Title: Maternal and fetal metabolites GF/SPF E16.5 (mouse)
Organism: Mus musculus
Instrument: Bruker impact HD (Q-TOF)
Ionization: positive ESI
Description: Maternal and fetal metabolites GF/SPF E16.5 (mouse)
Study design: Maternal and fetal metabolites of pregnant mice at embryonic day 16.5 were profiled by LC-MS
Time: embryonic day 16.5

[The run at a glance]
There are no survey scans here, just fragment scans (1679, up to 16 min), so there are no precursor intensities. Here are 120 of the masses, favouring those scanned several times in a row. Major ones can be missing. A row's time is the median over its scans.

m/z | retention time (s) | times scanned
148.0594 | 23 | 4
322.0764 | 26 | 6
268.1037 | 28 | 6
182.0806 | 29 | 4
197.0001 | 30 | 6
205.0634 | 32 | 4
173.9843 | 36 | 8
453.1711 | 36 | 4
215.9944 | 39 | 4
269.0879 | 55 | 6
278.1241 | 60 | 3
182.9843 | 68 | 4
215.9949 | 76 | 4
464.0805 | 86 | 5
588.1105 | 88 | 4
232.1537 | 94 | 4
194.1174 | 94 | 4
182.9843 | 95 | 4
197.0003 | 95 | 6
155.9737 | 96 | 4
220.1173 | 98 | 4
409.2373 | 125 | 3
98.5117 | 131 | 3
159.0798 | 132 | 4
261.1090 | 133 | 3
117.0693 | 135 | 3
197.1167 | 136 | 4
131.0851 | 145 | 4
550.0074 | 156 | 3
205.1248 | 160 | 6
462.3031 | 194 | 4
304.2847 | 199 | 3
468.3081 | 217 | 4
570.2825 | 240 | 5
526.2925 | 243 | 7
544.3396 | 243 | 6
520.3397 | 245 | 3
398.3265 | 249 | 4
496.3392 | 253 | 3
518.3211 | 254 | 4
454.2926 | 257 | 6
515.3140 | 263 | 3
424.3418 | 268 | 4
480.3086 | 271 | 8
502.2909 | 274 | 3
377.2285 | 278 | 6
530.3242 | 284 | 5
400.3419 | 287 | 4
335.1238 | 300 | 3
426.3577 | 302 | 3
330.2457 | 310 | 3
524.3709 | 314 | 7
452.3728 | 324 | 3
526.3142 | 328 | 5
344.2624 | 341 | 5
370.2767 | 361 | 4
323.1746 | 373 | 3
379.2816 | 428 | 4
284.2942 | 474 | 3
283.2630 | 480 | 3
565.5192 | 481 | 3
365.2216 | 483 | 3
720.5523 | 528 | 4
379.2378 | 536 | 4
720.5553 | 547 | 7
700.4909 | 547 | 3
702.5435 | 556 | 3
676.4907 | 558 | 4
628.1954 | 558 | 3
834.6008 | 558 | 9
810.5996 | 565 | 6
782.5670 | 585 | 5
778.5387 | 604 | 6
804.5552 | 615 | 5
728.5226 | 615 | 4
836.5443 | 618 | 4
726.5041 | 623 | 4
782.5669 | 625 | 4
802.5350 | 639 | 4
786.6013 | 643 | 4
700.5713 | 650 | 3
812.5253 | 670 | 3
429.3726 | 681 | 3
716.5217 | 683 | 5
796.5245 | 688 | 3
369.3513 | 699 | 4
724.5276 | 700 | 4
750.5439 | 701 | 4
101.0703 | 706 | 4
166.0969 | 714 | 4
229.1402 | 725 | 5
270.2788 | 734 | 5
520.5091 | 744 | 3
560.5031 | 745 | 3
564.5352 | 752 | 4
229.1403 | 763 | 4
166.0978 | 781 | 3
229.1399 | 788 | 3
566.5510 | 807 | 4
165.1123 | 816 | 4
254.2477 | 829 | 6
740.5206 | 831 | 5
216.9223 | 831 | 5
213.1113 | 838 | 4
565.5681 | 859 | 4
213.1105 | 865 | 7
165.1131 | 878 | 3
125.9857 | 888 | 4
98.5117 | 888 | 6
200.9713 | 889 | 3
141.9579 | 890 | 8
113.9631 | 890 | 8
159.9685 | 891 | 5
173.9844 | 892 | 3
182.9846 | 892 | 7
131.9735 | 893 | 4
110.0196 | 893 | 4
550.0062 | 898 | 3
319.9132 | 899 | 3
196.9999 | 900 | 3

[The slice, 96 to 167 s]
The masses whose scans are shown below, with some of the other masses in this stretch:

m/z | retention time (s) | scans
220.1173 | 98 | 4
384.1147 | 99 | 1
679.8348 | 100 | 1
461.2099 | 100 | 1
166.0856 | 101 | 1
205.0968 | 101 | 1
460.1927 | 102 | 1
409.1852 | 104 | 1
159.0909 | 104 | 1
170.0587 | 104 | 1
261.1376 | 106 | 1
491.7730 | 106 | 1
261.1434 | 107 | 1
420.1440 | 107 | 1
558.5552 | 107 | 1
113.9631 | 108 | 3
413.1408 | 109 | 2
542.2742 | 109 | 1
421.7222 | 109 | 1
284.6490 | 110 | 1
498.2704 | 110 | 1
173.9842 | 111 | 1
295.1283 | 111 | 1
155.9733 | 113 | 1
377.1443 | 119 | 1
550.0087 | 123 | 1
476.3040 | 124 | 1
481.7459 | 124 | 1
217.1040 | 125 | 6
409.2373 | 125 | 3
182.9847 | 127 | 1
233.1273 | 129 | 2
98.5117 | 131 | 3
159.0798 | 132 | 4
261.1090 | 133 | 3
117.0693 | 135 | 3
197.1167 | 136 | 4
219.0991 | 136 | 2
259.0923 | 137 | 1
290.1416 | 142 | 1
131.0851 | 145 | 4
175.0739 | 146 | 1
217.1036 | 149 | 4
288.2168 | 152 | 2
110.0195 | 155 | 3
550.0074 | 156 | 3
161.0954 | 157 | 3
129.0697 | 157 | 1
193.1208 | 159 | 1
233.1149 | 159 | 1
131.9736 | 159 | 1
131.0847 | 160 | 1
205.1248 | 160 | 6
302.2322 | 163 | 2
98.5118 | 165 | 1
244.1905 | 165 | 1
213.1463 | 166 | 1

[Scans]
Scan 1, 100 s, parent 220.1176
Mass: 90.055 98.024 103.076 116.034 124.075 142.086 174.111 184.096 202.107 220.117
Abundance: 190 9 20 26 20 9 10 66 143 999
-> Assigned product ions: 202.107 C9H16NO4+, 184.096 C9H14NO3+, 90.055 C3H8NO2+. Neutral formula C9H17NO5 ([M+H]+); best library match pantothenic acid, SMILES OC(C(=O)NCCC(=O)O)C(C)(C)CO. Regioisomers cannot be ruled out by MS2. Belongs to Organooxygen compounds.

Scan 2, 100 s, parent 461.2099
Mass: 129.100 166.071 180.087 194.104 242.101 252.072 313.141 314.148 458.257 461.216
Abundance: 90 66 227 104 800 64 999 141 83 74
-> Comes out with scan 1, and the two masses fit one molecule, C9H17NO5, as [M+H]+ there and [2M+Na]+ here. The ion is then C18H34N2NaO10+.

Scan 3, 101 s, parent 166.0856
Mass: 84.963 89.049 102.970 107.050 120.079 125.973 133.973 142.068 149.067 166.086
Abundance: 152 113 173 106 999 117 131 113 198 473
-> Neutral losses: CH2O2 to 120.079. Ion formula C9H12NO2+; adduct and structure open.

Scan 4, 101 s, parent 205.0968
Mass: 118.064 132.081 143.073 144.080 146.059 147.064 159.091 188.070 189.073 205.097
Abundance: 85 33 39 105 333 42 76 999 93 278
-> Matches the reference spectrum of Tryptophan. Formula C11H12N2O2, ion [M+H]+, structure NC(Cc1c[nH]c2ccccc12)C(=O)O. Alternative with the same formula: O=C(O)CNCc1c[nH]c2ccccc12.

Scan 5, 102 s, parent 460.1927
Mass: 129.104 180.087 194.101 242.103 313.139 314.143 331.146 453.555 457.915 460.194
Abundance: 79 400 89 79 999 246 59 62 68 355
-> Assigned ions: 242.103 C12H12N5O+, 194.101 C7H16NO5+. [M+H]+ of C20H25N7O6: 5-methyltetrahydrofolic acid, CN1c2c(nc(N)[nH]c2=O)NCC1CNc1ccc(C(=O)NC(CCC(=O)O)C(=O)O)cc1, or an isomer much like it. (p = 0.91). Likely class: Pteridines and derivatives.
Candidates for C20H25N7O6 [M+H]+, with the chance of each:
- 5-methyltetrahydrofolic acid, CN1c2c(nc(N)[nH]c2=O)NCC1CNc1ccc(C(=O)NC(CCC(=O)O)C(=O)O)cc1: 0.44
- other: 0.56

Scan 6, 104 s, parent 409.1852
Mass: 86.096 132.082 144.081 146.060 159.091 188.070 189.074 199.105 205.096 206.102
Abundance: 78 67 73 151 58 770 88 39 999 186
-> Comes out with scan 4, and together they fit one molecule, C11H12N2O2, as [M+H]+ there and [2M+H]+ here. The ion is then C22H25N4O4+.

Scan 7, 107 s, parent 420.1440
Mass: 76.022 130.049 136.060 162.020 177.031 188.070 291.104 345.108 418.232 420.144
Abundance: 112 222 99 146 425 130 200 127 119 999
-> Low-mass fragments fit 130.049 C5H8NO3+. No confident formula. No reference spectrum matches.

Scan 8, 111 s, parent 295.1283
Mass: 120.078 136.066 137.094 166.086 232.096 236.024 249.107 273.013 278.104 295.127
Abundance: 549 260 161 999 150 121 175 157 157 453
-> Neutral losses: C5H7NO3 to 166.086. Tentatively Glutamylphenylalanine, NC(CCC(=O)NC(Cc1ccccc1)C(=O)O)C(=O)O (C14H18N2O5, [M+H]+).

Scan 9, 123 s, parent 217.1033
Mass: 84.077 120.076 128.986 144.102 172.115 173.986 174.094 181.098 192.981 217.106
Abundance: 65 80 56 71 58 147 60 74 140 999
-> No confident formula. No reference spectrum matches.

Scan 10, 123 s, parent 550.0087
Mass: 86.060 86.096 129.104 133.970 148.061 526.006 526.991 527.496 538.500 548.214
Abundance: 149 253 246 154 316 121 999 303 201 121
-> Low-mass fragments fit 86.096 C5H12N+, 86.060 C4H8NO+. Possible markers: 86.096 (leucine or isoleucine immonium). No confident formula. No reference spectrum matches.

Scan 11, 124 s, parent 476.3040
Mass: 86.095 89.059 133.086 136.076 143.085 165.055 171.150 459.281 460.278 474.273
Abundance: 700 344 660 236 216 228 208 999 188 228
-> Low-mass fragments fit 143.085 C11H11+, 136.076 C8H10NO+, 133.086 C6H13O3+, 89.059 C4H9O2+. Possible markers: 136.076 (tyrosine immonium), 133.086 (polyethylene glycol unit), 89.059 (polyethylene glycol unit). No confident formula. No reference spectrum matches.

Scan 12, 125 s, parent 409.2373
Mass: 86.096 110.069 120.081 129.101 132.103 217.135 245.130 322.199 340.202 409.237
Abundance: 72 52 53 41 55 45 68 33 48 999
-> Low-mass fragments fit 120.081 C8H10N+, 86.096 C5H12N+. Possible markers: 120.081 (phenylalanine immonium), 86.096 (leucine or isoleucine immonium). No confident formula. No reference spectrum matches.

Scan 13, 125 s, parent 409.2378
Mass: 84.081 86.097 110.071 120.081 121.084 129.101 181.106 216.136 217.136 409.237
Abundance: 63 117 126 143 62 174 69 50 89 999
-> Low-mass fragments fit 110.071 C5H8N3+, 86.097 C5H12N+. Possible markers: 110.071 (histidine immonium), 86.097 (leucine or isoleucine immonium). No confident formula. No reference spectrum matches.

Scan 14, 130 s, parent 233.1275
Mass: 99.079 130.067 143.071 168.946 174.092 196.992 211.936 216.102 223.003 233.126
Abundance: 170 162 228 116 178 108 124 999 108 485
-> Best ion formula, uncertain: C13H17N2O2+. The call may need more than this one scan.

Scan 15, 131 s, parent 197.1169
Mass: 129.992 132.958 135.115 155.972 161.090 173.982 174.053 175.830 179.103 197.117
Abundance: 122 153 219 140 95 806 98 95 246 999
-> Likely formula C11H16O3 ([M+H]+, ion C11H17O3+).

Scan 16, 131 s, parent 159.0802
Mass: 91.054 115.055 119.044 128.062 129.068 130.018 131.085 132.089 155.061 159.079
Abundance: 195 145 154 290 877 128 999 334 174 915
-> Neutral losses: CO to 131.085, CH2O to 129.068. Likely formula C11H10O ([M+H]+, ion C11H11O+). A better scan would help confirm this. (p = 0.77).
Candidates for C11H10O [M+H]+, with the chance of each:
- 2-naphthalenemethanol, OCc1ccc2ccccc2c1: 0.18
- other: 0.82

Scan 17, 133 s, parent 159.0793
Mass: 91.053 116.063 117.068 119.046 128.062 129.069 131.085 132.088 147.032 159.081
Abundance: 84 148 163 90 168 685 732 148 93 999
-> Neutral losses: CO to 131.085, CH2O to 129.069, C2H2O to 117.068. Low-mass fragments fit 131.085 C10H11+, 129.069 C10H9+. No confident formula. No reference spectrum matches.

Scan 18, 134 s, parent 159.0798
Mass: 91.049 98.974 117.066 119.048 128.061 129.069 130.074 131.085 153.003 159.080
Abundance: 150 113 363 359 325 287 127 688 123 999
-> Neutral losses: CO to 131.085, CH2O to 129.069. Ion formula C11H11O+; adduct and structure open. A better scan would help confirm this.

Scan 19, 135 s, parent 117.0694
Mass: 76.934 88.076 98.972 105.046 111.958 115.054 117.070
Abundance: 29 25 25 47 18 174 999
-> Ion formula C9H9+; adduct and structure open. A better scan would help confirm this.

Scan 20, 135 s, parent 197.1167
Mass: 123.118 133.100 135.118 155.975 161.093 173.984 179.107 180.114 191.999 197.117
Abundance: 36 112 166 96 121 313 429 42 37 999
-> Neutral losses: H2O to 179.107, CH2O2 + H2O to 133.100. Ion formula C11H17O3+; adduct and structure open. A better scan would help confirm this.

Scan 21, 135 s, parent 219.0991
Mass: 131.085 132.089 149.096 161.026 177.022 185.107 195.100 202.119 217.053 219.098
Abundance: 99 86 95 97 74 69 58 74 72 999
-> Elutes with scan 15, and the two masses fit one molecule, C11H16O3, as [M+H]+ there and [M+Na]+ here. So this ion is probably C11H16NaO3+.

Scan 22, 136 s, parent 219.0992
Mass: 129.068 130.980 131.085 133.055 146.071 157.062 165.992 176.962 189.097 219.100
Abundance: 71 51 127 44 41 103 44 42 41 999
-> Comes out with scan 15, and the two masses fit one molecule, C11H16O3, as [M+H]+ there and [M+Na]+ here. The ion is then C11H16NaO3+.

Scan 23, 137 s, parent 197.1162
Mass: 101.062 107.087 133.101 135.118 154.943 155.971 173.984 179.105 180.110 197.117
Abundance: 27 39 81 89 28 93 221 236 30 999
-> Neutral losses: H2O to 179.105. Ion formula C11H17O3+; adduct and structure open. A better scan would help confirm this.

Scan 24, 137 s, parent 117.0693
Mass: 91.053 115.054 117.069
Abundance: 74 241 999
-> Ion formula C9H9+; adduct and structure open.

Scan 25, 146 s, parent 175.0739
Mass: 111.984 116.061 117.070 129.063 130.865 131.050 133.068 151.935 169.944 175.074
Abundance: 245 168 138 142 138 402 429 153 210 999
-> No confident formula. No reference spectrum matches.

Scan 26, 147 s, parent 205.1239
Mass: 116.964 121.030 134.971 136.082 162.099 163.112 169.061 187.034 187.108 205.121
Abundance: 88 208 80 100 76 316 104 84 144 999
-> Neutral losses: C2H2O to 163.112. No confident formula. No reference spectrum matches.

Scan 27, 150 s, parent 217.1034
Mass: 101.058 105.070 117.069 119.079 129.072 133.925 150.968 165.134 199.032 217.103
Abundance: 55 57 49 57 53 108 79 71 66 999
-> Low-mass fragments fit 117.069 C9H9+. No confident formula. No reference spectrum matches.

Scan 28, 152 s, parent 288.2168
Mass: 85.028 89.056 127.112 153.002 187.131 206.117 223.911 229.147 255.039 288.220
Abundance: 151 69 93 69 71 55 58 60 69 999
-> Low-mass fragments fit 85.028 C4H5O2+. No confident formula. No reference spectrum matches.

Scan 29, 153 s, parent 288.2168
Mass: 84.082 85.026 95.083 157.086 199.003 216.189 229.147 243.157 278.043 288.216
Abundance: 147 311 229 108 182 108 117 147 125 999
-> Neutral losses: C2H7N to 243.157. Ion formula C15H30NO4+; adduct and structure open. A better scan would help confirm this.

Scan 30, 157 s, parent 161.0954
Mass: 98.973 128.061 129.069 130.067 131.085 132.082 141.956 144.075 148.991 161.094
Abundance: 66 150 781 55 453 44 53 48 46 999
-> Neutral losses: CH2O to 131.085, CH4O to 129.069. Low-mass fragments fit 131.085 C10H11+, 129.069 C10H9+. Tentative formulas, best first: C11H13O+, score 0.48. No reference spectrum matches.

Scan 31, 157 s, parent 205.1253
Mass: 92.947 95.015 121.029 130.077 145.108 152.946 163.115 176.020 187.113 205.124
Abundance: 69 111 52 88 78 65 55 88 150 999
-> Neutral losses: H2O to 187.113, C2H2O to 163.115. Assigned product ions: 187.113 C10H19OS+, 163.115 C8H19OS+, 95.015 C2H7O2S+. Likely formula C10H20O2S ([M+H]+, ion C10H21O2S+).

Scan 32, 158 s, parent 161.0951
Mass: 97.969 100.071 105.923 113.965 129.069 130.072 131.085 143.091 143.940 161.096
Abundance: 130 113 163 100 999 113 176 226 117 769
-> Neutral losses: CH2O to 131.085, CH4O to 129.069. Low-mass fragments fit 131.085 C10H11+, 129.069 C10H9+. No confident formula. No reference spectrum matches.

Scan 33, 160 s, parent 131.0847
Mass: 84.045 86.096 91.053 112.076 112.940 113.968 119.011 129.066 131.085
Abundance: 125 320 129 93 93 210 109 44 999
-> No confident formula. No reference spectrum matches.

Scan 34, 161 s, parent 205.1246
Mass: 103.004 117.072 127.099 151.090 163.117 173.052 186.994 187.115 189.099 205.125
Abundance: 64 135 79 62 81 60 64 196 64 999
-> Best ion formula, uncertain: C10H21O2S+. A better scan would help confirm this.

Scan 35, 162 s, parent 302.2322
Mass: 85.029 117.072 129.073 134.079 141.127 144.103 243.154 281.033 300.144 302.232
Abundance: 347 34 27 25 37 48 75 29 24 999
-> Best ion formula, uncertain: C16H32NO4+.

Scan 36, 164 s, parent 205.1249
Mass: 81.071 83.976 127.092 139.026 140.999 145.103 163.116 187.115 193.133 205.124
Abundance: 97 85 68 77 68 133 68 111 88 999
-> Neutral losses: H2O to 187.115, C2H4O2 to 145.103. Best ion formula, uncertain: C10H21O2S+. A better scan would help confirm this.

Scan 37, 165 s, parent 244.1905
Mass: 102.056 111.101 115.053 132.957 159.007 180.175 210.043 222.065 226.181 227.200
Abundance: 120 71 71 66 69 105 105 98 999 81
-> Neutral losses: CH2O2 + H2O to 180.175. Likely formula C13H25NO3 ([M+H]+, ion C13H26NO3+).

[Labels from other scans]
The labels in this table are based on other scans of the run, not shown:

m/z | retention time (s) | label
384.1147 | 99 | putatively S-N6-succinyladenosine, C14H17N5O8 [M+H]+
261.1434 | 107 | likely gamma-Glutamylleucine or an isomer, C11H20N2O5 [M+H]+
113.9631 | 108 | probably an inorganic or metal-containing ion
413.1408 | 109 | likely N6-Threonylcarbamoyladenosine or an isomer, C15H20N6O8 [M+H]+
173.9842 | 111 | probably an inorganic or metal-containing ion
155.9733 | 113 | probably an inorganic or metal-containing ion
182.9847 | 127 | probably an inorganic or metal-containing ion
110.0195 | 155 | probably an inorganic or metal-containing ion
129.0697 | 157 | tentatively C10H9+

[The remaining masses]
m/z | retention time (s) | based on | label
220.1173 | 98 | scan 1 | putatively pantothenic acid, C9H17NO5 [M+H]+
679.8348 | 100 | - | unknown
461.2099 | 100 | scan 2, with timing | probably [2M+Na]+ of the molecule that gives 220.1173 (putatively pantothenic acid)
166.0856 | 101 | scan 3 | probably C9H12NO2+
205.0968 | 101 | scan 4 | putatively Tryptophan or an isomer, C11H12N2O2 [M+H]+
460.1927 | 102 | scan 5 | 5-methyltetrahydrofolic acid or an isomer, C20H25N7O6 [M+H]+
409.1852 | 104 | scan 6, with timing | probably [2M+H]+ of the molecule that gives 205.0968 (putatively Tryptophan or an isomer)
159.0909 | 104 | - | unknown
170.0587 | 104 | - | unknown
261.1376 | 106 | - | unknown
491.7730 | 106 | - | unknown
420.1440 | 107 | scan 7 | unknown
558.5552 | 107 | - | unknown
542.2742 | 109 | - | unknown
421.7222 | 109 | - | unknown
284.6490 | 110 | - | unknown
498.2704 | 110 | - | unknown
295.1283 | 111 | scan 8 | tentatively Glutamylphenylalanine, C14H18N2O5 [M+H]+
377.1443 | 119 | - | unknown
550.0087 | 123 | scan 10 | unknown
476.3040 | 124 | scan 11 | unknown
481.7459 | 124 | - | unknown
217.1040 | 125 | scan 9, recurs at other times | unknown (perhaps background, or a peak's tail)
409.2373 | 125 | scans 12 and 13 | unknown
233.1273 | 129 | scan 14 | tentatively C13H17N2O2+
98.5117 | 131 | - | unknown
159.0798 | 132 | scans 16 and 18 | probably C11H10O [M+H]+
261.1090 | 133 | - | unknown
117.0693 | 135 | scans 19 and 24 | probably C9H9+
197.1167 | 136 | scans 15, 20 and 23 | probably C11H16O3 [M+H]+
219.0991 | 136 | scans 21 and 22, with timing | probably [M+Na]+ of the molecule that gives 197.1167 (C11H16O3)
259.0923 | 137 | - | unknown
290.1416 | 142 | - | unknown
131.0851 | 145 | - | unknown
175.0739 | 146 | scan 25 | unknown
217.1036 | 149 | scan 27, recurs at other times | unknown (perhaps background, or a peak's tail)
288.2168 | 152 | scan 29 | probably C15H30NO4+
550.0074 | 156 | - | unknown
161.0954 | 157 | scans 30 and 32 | unknown
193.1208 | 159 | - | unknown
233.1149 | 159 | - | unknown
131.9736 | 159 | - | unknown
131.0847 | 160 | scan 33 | unknown
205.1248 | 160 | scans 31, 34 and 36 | probably C10H20O2S [M+H]+
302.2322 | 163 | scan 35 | tentatively C16H32NO4+
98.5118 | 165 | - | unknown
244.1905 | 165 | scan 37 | probably C13H25NO3 [M+H]+
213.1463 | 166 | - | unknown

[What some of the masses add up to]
- At 98 s, 2 masses probably come from one molecule, putatively pantothenic acid (C9H17NO5): 220.1173 [M+H]+ and 461.2099 [2M+Na]+.
- At 101 s, 2 masses probably come from one molecule, putatively Tryptophan or an isomer (C11H12N2O2): 205.0968 [M+H]+ and 409.1852 [2M+H]+.
- At 136 s, 2 masses probably come from one molecule, C11H16O3: 197.1167 [M+H]+ and 219.0991 [M+Na]+.